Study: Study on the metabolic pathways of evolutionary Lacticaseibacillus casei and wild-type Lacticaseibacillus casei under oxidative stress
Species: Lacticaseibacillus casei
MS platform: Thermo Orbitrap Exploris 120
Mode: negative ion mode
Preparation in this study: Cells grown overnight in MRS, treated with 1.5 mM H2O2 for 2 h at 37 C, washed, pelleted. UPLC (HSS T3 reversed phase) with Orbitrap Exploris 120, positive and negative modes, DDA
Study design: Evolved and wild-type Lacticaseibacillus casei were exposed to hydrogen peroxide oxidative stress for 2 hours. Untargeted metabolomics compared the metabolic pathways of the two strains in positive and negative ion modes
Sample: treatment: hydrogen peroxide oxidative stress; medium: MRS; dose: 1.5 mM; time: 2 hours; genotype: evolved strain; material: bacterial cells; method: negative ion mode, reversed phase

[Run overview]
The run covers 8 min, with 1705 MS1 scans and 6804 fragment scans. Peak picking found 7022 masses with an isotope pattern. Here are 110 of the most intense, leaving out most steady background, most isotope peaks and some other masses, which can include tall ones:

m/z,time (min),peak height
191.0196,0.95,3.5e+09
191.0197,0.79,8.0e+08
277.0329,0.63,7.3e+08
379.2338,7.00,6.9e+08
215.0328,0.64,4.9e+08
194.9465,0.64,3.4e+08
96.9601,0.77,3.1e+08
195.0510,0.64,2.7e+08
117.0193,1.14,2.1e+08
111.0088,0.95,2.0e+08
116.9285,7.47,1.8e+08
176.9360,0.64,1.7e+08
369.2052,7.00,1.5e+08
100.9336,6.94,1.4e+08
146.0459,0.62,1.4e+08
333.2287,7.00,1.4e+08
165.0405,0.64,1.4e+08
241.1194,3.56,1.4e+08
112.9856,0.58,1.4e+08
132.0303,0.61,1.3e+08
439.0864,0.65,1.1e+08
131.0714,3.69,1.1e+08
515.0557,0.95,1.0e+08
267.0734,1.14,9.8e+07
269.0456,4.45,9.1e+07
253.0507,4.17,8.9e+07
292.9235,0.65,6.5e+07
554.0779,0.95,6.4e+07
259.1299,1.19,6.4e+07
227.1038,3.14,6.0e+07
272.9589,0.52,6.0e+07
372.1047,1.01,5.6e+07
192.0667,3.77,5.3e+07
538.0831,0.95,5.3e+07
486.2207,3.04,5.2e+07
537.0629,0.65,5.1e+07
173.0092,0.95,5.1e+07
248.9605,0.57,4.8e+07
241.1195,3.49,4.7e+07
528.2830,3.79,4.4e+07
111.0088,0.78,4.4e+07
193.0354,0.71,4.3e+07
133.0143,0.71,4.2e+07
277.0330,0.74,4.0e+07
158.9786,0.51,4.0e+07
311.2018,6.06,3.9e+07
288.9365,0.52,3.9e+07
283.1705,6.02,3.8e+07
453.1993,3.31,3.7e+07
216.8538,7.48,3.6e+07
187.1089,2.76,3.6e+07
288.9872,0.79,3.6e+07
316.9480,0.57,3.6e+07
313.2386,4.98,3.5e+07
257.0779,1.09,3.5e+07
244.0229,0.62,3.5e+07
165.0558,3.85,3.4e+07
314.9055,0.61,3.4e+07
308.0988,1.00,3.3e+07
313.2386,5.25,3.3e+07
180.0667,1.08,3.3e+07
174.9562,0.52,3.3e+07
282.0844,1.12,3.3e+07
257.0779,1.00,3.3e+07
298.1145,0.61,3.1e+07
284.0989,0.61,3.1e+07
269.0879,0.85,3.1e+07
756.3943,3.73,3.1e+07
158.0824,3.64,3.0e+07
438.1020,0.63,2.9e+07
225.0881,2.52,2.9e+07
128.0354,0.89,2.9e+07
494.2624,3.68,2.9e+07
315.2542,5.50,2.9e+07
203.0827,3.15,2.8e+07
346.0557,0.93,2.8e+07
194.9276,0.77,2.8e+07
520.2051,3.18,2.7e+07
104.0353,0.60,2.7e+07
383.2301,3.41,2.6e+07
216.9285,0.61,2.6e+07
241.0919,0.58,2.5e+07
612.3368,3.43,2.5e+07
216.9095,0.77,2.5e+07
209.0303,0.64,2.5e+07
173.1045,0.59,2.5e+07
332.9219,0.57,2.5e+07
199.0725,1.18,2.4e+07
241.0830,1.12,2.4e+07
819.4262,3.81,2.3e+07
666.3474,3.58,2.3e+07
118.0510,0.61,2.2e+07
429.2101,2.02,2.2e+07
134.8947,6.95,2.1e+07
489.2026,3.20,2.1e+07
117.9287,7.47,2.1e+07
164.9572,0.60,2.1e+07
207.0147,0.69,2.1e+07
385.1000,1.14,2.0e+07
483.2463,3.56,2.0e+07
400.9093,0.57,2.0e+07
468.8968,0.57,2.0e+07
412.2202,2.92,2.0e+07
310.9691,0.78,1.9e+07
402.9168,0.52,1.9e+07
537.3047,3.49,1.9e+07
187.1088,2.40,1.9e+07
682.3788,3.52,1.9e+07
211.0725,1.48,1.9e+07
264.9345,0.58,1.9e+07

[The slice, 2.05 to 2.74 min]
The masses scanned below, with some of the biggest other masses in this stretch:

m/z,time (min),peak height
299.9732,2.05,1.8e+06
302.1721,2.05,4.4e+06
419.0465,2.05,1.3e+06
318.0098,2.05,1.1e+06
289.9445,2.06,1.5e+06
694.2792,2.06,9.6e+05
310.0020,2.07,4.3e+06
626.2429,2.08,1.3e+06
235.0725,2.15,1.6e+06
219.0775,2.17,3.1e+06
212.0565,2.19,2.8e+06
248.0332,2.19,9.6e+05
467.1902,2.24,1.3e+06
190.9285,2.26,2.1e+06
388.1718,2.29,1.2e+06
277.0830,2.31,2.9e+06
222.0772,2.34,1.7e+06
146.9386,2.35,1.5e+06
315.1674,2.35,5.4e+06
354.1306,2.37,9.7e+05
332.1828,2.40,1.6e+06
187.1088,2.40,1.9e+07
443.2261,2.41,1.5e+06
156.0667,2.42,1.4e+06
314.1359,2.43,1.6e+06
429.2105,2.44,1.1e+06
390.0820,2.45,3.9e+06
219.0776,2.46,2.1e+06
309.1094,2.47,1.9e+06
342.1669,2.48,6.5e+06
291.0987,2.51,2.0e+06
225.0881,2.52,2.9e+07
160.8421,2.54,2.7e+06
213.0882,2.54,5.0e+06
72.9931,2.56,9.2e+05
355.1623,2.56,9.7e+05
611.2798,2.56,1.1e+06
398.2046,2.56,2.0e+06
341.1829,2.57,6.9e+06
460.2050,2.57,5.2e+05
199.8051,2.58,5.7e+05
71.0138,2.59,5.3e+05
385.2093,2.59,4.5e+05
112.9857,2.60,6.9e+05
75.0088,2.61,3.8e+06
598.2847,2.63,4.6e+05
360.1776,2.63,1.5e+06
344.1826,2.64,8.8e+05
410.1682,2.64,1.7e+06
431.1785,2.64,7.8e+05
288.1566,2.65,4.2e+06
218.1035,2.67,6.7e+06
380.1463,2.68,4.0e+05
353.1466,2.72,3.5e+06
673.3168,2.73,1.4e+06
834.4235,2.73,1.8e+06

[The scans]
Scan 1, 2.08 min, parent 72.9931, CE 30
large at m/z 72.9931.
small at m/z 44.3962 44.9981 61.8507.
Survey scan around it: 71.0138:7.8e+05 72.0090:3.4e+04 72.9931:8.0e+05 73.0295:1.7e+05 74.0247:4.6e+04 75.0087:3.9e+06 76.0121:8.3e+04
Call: Composition C2HO3-; not identified further. A better scan would help confirm this. Estimated probability 0.98.
Assigned peaks:
  44.9981 CHO2- (CO lost)
  72.9931 C2HO3- precursor
Candidates for C2H2O3 [M-H]-, with the chance of each:
  glyoxylate, O=CC(=O)O (0.19)
  none of these (0.81)

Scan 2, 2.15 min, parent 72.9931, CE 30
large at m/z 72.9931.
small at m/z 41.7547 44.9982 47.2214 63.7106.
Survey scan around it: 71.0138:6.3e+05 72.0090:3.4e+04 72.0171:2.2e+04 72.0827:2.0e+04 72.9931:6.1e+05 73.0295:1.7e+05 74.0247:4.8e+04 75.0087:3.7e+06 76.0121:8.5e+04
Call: [M-H]- of C2H2O3; best candidate, uncertain: glyoxylate, O=CC(=O)O. A better scan would help confirm this. Estimated probability 0.65.
Assigned peaks:
  44.9982 CHO2- (CO lost)
  72.9931 C2HO3- precursor
Candidates for C2H2O3 [M-H]-, with the chance of each:
  glyoxylate, O=CC(=O)O (0.65)
  2,4-dioxabicyclo[1.1.0]butan-1-ol, OC12OC1O2 (0.05)
  3-hydroxyoxiran-2-one, O=C1OC1O (0.04)
  none of these (0.26)

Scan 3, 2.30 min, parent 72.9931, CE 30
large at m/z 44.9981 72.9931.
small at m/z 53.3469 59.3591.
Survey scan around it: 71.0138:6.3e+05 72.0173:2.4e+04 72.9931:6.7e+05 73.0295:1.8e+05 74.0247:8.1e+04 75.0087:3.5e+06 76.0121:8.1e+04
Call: Likely formula C2H2O3 ([M-H]-, ion C2HO3-). A better scan would help confirm this. Estimated probability 0.71.
Assigned peaks:
  44.9981 CHO2- (CO lost)
  72.9931 C2HO3- precursor
Candidates for C2H2O3 [M-H]-, with the chance of each:
  glyoxylate, O=CC(=O)O (0.38)
  3-hydroxyoxiran-2-one, O=C1OC1O (0.05)
  2,4-dioxabicyclo[1.1.0]butan-1-ol, OC12OC1O2 (0.04)
  none of these (0.53)

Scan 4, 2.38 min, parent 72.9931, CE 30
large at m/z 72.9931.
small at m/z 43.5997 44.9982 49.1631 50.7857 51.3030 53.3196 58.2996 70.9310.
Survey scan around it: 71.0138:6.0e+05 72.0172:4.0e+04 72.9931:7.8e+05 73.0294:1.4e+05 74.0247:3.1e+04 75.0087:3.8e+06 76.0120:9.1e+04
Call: Composition C2HO3-; not identified further. A better scan would help confirm this.

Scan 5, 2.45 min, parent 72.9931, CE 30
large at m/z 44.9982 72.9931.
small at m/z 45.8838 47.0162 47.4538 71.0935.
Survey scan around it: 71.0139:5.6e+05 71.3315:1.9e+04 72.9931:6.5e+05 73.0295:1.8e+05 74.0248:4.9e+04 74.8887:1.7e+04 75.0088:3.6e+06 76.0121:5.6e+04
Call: Composition C2HO3-; not identified further. Estimated probability 1.00.
Assigned peaks:
  44.9982 CHO2- (CO lost)
  72.9931 C2HO3- precursor
Candidates for C2H2O3 [M-H]-, with the chance of each:
  glyoxylate, O=CC(=O)O (0.24)
  none of these (0.76)

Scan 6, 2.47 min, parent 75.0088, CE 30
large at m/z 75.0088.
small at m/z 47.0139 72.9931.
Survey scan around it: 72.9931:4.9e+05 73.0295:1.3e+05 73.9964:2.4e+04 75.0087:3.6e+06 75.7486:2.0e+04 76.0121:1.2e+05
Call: Composition C2H3O3-; not identified further. May be an in-source fragment.

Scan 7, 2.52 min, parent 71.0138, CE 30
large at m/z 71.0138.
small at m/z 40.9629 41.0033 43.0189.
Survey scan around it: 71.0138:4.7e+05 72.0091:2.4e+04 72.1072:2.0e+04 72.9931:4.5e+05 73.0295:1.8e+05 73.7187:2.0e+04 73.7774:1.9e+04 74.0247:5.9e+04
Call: Likely formula C3H4O2 ([M-H]-, ion C3H3O2-). Estimated probability 0.82.
Assigned peaks:
  41.0033 C2HO- (CH2O lost)
  43.0189 C2H3O- (CO lost)
  71.0138 C3H3O2- precursor
Candidates for C3H4O2 [M-H]-, with the chance of each:
  Acrylic acid, C=CC(=O)O (0.17)
  2-Hydroxyprop-2-enal, C=C(O)C=O (0.06)
  2H-oxet-3-ol, OC1=COC1 (0.04)
  cycloprop-2-ene-1,2-diol, OC1=CC1O (0.03)
  beta-propiolactone, O=C1CCO1 (0.03)
  none of these (0.67)

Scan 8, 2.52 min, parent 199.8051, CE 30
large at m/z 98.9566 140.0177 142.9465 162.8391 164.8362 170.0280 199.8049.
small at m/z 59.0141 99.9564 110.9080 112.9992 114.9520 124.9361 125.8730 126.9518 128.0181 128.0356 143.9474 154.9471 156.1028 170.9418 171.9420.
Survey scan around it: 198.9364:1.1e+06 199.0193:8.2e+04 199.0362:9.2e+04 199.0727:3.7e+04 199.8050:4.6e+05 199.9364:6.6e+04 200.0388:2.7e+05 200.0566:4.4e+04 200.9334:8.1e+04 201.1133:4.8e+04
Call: Reads as inorganic or metal-containing ion. Estimated probability 0.80. The spectrum may be mixed.

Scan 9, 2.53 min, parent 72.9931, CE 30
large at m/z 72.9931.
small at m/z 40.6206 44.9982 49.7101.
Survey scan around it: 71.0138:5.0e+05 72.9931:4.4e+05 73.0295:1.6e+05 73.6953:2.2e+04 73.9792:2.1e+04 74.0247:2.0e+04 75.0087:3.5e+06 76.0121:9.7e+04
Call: Composition C2HO3-; not identified further. A better scan would help confirm this. Estimated probability 0.98.
Assigned peaks:
  44.9982 CHO2- (CO lost)
  72.9931 C2HO3- precursor
Candidates for C2H2O3 [M-H]-, with the chance of each:
  glyoxylate, O=CC(=O)O (0.37)
  none of these (0.63)

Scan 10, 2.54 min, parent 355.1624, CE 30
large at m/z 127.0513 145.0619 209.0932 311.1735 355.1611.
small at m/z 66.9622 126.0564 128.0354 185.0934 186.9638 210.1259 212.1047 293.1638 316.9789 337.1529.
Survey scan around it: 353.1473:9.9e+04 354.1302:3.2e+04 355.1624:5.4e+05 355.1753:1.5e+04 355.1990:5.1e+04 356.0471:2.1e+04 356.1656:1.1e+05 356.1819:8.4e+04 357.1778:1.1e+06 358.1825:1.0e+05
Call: Composition C15H23N4O6-; not identified further. Estimated probability 1.00.
Assigned peaks:
  126.0564 C6H8NO2-
  127.0513 C5H7N2O2-
  128.0354 C5H6NO3-
  145.0619 C5H9N2O3-
  209.0932 C10H13N2O3-
  212.1047 C9H14N3O3-
  311.1735 C14H23N4O4- (CO2 lost)
  355.1611 C15H23N4O6- precursor

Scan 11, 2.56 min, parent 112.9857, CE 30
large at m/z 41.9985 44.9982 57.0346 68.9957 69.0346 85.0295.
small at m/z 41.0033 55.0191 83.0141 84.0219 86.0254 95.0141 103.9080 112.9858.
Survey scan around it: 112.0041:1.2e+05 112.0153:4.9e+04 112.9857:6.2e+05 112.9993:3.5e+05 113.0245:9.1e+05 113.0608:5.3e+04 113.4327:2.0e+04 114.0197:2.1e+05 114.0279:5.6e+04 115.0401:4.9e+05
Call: Composition C2F3O2-; not identified further. Much of the strong signal is not assigned to this ion. The spectrum may be mixed.

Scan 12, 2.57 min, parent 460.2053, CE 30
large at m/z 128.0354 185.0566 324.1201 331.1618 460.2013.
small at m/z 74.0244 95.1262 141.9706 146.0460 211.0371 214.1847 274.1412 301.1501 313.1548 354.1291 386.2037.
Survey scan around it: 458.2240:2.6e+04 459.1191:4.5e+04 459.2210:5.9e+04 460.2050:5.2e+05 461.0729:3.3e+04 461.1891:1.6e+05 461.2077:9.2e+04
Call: Precursor loses C5H7NO3 to 331.1618. Small ions: 146.0460 C5H8NO4-, 128.0354 C5H6NO3-, 74.0244 C2H4NO2-.

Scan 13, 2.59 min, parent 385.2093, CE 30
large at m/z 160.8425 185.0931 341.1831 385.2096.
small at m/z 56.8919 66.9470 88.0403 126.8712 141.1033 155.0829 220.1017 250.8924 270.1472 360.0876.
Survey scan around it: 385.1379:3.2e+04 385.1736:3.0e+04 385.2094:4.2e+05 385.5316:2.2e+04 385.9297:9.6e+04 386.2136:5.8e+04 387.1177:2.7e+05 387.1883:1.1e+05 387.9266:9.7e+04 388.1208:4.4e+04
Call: Likely formula C17H30N4O6 ([M-H]-, ion C17H29N4O6-). Estimated probability 0.99.
Assigned peaks:
  88.0403 C3H6NO2-
  141.1033 C7H13N2O-
  155.0829 C7H11N2O2-
  185.0931 C8H13N2O3-
  341.1831 C15H25N4O5- (C2H4O lost)
  385.2096 C17H29N4O6- precursor
Candidates for C17H30N4O6 [M-H]-, with the chance of each:
  CC(NC(=O)C1CCCN1C(=O)C(NC(=O)C(N)C(C)C)C(C)O)C(=O)O (in silico) (0.14)
  CC(NC(=O)C1CCCN1C(=O)C(NC(=O)C(N)C(C)O)C(C)C)C(=O)O (in silico) (0.05)
  none of these (0.81)

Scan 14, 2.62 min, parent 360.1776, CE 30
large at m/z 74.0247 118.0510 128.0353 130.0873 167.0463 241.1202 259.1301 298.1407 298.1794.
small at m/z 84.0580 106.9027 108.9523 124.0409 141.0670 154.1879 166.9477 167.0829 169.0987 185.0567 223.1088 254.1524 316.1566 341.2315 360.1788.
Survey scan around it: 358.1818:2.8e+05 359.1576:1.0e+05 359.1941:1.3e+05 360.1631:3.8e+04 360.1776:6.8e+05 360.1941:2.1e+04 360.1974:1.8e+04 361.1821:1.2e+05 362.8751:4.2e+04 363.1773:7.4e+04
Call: Likely formula C15H27N3O7 ([M-H]-, ion C15H26N3O7-). Estimated probability 1.00.
Assigned peaks:
  74.0247 C2H4NO2-
  118.0510 C4H8NO3-
  128.0353 C5H6NO3-
  130.0873 C6H12NO2-
  141.0670 C6H9N2O2-
  167.0463 C7H7N2O3-
  167.0829 C8H11N2O2-
  185.0567 C7H9N2O4-
  223.1088 C11H15N2O3-
  241.1202 C11H17N2O4-
  254.1524 C14H22O4-•
  259.1301 C11H19N2O5-
  298.1407 C13H20N3O5- (C2H6O2 lost)
  360.1788 C15H26N3O7- precursor

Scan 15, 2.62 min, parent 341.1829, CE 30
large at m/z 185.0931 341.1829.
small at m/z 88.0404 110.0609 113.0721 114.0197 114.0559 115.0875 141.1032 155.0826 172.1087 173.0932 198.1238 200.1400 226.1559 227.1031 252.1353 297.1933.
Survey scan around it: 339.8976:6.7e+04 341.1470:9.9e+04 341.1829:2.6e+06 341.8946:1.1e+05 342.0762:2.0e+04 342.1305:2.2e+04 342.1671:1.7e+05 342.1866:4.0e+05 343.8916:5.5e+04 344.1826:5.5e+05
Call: Composition C15H25N4O5-; not identified further. May be an in-source fragment. Estimated probability 1.00.
Assigned peaks:
  88.0404 C3H6NO2-
  114.0559 C5H8NO2-
  115.0875 C5H11N2O-
  141.1032 C7H13N2O-
  155.0826 C7H11N2O2-
  185.0931 C8H13N2O3-
  252.1353 C12H18N3O3- (C3H7NO2 lost)
  297.1933 C14H25N4O3- (CO2 lost)
  341.1829 C15H25N4O5- precursor

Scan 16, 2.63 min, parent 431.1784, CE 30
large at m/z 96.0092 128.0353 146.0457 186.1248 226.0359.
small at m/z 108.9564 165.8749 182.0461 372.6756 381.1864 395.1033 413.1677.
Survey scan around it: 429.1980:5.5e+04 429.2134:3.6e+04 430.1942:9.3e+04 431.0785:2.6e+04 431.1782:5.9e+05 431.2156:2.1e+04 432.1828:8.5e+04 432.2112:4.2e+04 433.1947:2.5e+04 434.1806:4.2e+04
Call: Composition C17H27N4O9-; not identified further. Estimated probability 1.00.
Assigned peaks:
  96.0092 C4H2NO2-
  128.0353 C5H6NO3-
  146.0457 C5H8NO4-
  182.0461 C8H8NO4-
  186.1248 C8H16N3O2-
  226.0359 C9H8NO6-
  413.1677 C17H25N4O8- (H2O lost)

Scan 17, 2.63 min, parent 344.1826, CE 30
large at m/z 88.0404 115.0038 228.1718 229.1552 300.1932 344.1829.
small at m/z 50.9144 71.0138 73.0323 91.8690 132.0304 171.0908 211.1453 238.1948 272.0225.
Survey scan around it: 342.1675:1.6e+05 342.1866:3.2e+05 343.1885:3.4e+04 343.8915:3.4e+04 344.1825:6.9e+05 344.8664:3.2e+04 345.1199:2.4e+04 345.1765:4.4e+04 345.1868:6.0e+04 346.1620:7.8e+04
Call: Composition C15H26N3O6-; not identified further. Estimated probability 1.00.
Assigned peaks:
  71.0138 C3H3O2-
  88.0404 C3H6NO2-
  115.0038 C4H3O4-
  132.0304 C4H6NO4-
  211.1453 C11H19N2O2-
  228.1718 C11H22N3O2-
  229.1552 C11H21N2O3-
  300.1932 C14H26N3O4- (CO2 lost)
  344.1829 C15H26N3O6- precursor

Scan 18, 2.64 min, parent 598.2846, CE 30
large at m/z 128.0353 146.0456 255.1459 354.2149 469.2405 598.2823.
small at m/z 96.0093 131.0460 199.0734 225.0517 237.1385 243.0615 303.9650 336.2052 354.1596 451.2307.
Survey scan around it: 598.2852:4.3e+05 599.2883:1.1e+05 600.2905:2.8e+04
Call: Likely formula C25H41N7O10 ([M-H]-, ion C25H40N7O10-). Estimated probability 0.99. Likely class: Peptidomimetics.
Assigned peaks:
  96.0093 C4H2NO2-
  128.0353 C5H6NO3-
  131.0460 C4H7N2O3-
  146.0456 C5H8NO4-
  225.0517 C9H9N2O5-
  243.0615 C9H11N2O6-
  336.2052 C18H28N2O4-•
  354.2149 C16H28N5O4-
  469.2405 C20H33N6O7-
  598.2823 C25H40N7O10- precursor
Candidates for C25H41N7O10 [M-H]-, with the chance of each:
  CC(C)C(NC(=O)C(CCCCN)NC(=O)C1CCC(=O)N1)C(=O)NC(CC(N)=O)C(=O)NC(CCC(=O)O)C(=O)O (in silico) (0.14)
  none of these (0.86)

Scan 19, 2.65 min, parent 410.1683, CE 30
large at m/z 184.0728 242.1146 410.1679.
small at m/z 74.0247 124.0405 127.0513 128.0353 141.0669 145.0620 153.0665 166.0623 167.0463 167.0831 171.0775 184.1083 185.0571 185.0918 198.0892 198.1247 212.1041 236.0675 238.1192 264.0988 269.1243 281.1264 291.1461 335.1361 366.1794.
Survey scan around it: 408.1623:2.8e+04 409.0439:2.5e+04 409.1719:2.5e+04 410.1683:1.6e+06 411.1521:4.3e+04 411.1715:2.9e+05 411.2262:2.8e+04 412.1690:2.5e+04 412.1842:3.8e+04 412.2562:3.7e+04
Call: Likely formula C17H25N5O7 ([M-H]-, ion C17H24N5O7-). Estimated probability 0.98.
Assigned peaks:
  74.0247 C2H4NO2-
  124.0405 C6H6NO2-
  127.0513 C5H7N2O2-
  128.0353 C5H6NO3-
  141.0669 C6H9N2O2-
  145.0620 C5H9N2O3-
  153.0665 C7H9N2O2-
  166.0623 C7H8N3O2-
  167.0463 C7H7N2O3-
  167.0831 C8H11N2O2-
  171.0775 C7H11N2O3-
  184.0728 C7H10N3O3-
  184.1083 C8H14N3O2-
  185.0571 C7H9N2O4-
  198.0892 C8H12N3O3-
  198.1247 C9H16N3O2-
  212.1041 C9H14N3O3-
  236.0675 C10H10N3O4-
  238.1192 C11H16N3O3-
  242.1146 C10H16N3O4-
  264.0988 C12H14N3O4-
  281.1264 C12H17N4O4-
  291.1461 C14H19N4O3-
  335.1361 C15H19N4O5- (C2H5NO2 lost)
  366.1794 C16H24N5O5- (CO2 lost)
  410.1679 C17H24N5O7- precursor
Candidates for C17H25N5O7 [M-H]-, with the chance of each:
  CC(NC(=O)C1CCCN1C(=O)CNC(=O)C1CCC(=O)N1)C(=O)NCC(=O)O (in silico) (0.19)
  none of these (0.81)

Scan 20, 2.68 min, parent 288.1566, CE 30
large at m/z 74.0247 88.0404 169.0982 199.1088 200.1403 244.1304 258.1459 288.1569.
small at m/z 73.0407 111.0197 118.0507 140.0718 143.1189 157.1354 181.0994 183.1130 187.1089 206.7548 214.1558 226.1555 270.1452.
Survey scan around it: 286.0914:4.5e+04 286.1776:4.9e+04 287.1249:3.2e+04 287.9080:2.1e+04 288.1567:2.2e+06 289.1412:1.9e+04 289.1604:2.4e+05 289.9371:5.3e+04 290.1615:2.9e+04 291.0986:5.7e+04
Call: Likely formula C12H23N3O5 ([M-H]-, ion C12H22N3O5-). Estimated probability 1.00.
Assigned peaks:
  73.0407 C2H5N2O-
  74.0247 C2H4NO2-
  88.0404 C3H6NO2-
  140.0718 C7H10NO2-
  143.1189 C7H15N2O-
  169.0982 C8H13N2O2-
  187.1089 C8H15N2O3-
  199.1088 C9H15N2O3- (C3H7NO2 lost)
  200.1403 C9H18N3O2- (C3H4O3 lost)
  214.1558 C10H20N3O2- (C2H2O3 lost)
  226.1555 C11H20N3O2- (CH2O3 lost)
  244.1304 C10H18N3O4- (C2H4O lost)
  258.1459 C11H20N3O4- (CH2O lost)
  270.1452 C12H20N3O4- (H2O lost)
  288.1569 C12H22N3O5- precursor

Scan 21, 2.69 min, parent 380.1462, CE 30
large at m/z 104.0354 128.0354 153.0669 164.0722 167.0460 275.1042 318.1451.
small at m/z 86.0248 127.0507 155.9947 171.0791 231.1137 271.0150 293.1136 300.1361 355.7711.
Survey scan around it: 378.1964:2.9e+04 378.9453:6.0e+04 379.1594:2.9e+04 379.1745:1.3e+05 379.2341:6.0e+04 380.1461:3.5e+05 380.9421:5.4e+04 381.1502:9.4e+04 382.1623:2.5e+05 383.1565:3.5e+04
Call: [M-H]- of C17H23N3O7; a weak lead is Phe-Glu-Ser, NC(Cc1ccccc1)C(=O)NC(CCC(=O)O)C(=O)NC(CO)C(=O)O or something close to it. Estimated probability 0.53. Likely class: Polypeptides.
Assigned peaks:
  86.0248 C3H4NO2-
  104.0354 C3H6NO3-
  127.0507 C5H7N2O2-
  128.0354 C5H6NO3-
  153.0669 C7H9N2O2-
  164.0722 C9H10NO2-
  167.0460 C7H7N2O3-
  231.1137 C13H15N2O2-
  275.1042 C14H15N2O4-
  293.1136 C14H17N2O5- (C3H5NO2 lost)
  300.1361 C16H18N3O3- (CH4O4 lost)
  318.1451 C16H20N3O4- (CH2O3 lost)

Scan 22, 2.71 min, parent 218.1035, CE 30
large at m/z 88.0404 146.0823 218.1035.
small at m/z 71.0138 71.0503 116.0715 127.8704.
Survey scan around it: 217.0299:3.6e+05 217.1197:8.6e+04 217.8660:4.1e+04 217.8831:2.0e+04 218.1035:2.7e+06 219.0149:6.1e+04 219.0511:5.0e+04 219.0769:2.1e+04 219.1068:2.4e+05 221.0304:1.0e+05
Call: Neutral formula C9H17NO5 ([M-H]-); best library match pantothenic acid, SMILES CC(C)(CO)C(O)C(=O)NCCC(=O)O.
Assigned peaks:
  71.0138 C3H3O2-
  71.0503 C4H7O- (*C(C)(C)CO)
  88.0404 C3H6NO2-
  116.0715 C5H10NO2-
  146.0823 C6H12NO3- (*NC(=O)C(O)C(C)(C)CO)
  218.1035 C9H16NO5- precursor

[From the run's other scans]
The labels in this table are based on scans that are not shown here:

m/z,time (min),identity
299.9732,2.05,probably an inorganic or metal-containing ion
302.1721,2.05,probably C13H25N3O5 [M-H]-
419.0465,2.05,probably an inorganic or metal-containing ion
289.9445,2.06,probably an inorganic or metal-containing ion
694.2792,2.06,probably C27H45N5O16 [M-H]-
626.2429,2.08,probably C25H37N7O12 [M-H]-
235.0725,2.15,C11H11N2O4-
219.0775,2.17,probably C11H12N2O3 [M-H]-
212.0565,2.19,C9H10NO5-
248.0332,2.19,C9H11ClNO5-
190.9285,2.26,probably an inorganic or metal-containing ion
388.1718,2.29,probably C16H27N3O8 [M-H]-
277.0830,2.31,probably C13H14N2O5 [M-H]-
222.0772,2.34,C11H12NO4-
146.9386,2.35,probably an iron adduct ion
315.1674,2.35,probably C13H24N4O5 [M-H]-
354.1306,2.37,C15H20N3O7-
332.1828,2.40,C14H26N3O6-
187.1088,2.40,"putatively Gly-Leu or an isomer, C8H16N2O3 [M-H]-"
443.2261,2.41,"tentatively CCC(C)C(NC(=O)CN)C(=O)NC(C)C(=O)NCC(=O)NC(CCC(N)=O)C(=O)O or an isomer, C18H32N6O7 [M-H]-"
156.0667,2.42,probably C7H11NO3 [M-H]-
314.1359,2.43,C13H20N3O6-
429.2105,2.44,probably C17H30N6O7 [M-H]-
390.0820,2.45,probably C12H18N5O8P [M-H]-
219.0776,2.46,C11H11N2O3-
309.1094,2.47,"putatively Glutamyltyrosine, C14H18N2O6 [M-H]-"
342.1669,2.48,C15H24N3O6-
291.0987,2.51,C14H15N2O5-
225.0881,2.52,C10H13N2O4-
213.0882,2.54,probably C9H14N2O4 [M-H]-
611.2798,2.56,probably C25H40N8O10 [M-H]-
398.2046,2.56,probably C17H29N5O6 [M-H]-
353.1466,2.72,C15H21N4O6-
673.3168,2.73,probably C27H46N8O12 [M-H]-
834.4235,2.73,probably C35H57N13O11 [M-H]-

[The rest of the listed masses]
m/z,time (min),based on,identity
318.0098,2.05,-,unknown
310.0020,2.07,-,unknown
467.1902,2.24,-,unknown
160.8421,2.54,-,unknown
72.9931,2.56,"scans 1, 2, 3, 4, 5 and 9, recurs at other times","tentatively glyoxylate, C2H2O3 [M-H]- (perhaps background, or a peak's tail)"
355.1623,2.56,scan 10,C15H23N4O6-
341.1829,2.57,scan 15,C15H25N4O5-
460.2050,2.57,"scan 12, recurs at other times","unknown (perhaps background, or a peak's tail)"
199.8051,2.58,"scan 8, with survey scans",probably an isotope peak of 197.8080
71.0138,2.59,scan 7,probably C3H4O2 [M-H]-
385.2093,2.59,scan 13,probably C17H30N4O6 [M-H]-
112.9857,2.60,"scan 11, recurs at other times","probably C2F3O2- (the spectrum may be mixed) (perhaps background, or a peak's tail)"
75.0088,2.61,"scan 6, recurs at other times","probably C2H3O3- (perhaps background, or a peak's tail)"
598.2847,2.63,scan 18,probably C25H41N7O10 [M-H]-
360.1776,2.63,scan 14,probably C15H27N3O7 [M-H]-
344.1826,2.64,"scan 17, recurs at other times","C15H26N3O6- (perhaps background, or a peak's tail)"
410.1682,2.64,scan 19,probably C17H25N5O7 [M-H]-
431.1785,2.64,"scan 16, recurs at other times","C17H27N4O9- (perhaps background, or a peak's tail)"
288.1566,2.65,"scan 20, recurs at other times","probably C12H23N3O5 [M-H]- (perhaps background, or a peak's tail)"
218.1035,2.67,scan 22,"putatively pantothenic acid, C9H17NO5 [M-H]-"
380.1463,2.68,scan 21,"tentatively Phe-Glu-Ser or an isomer, C17H23N3O7 [M-H]-"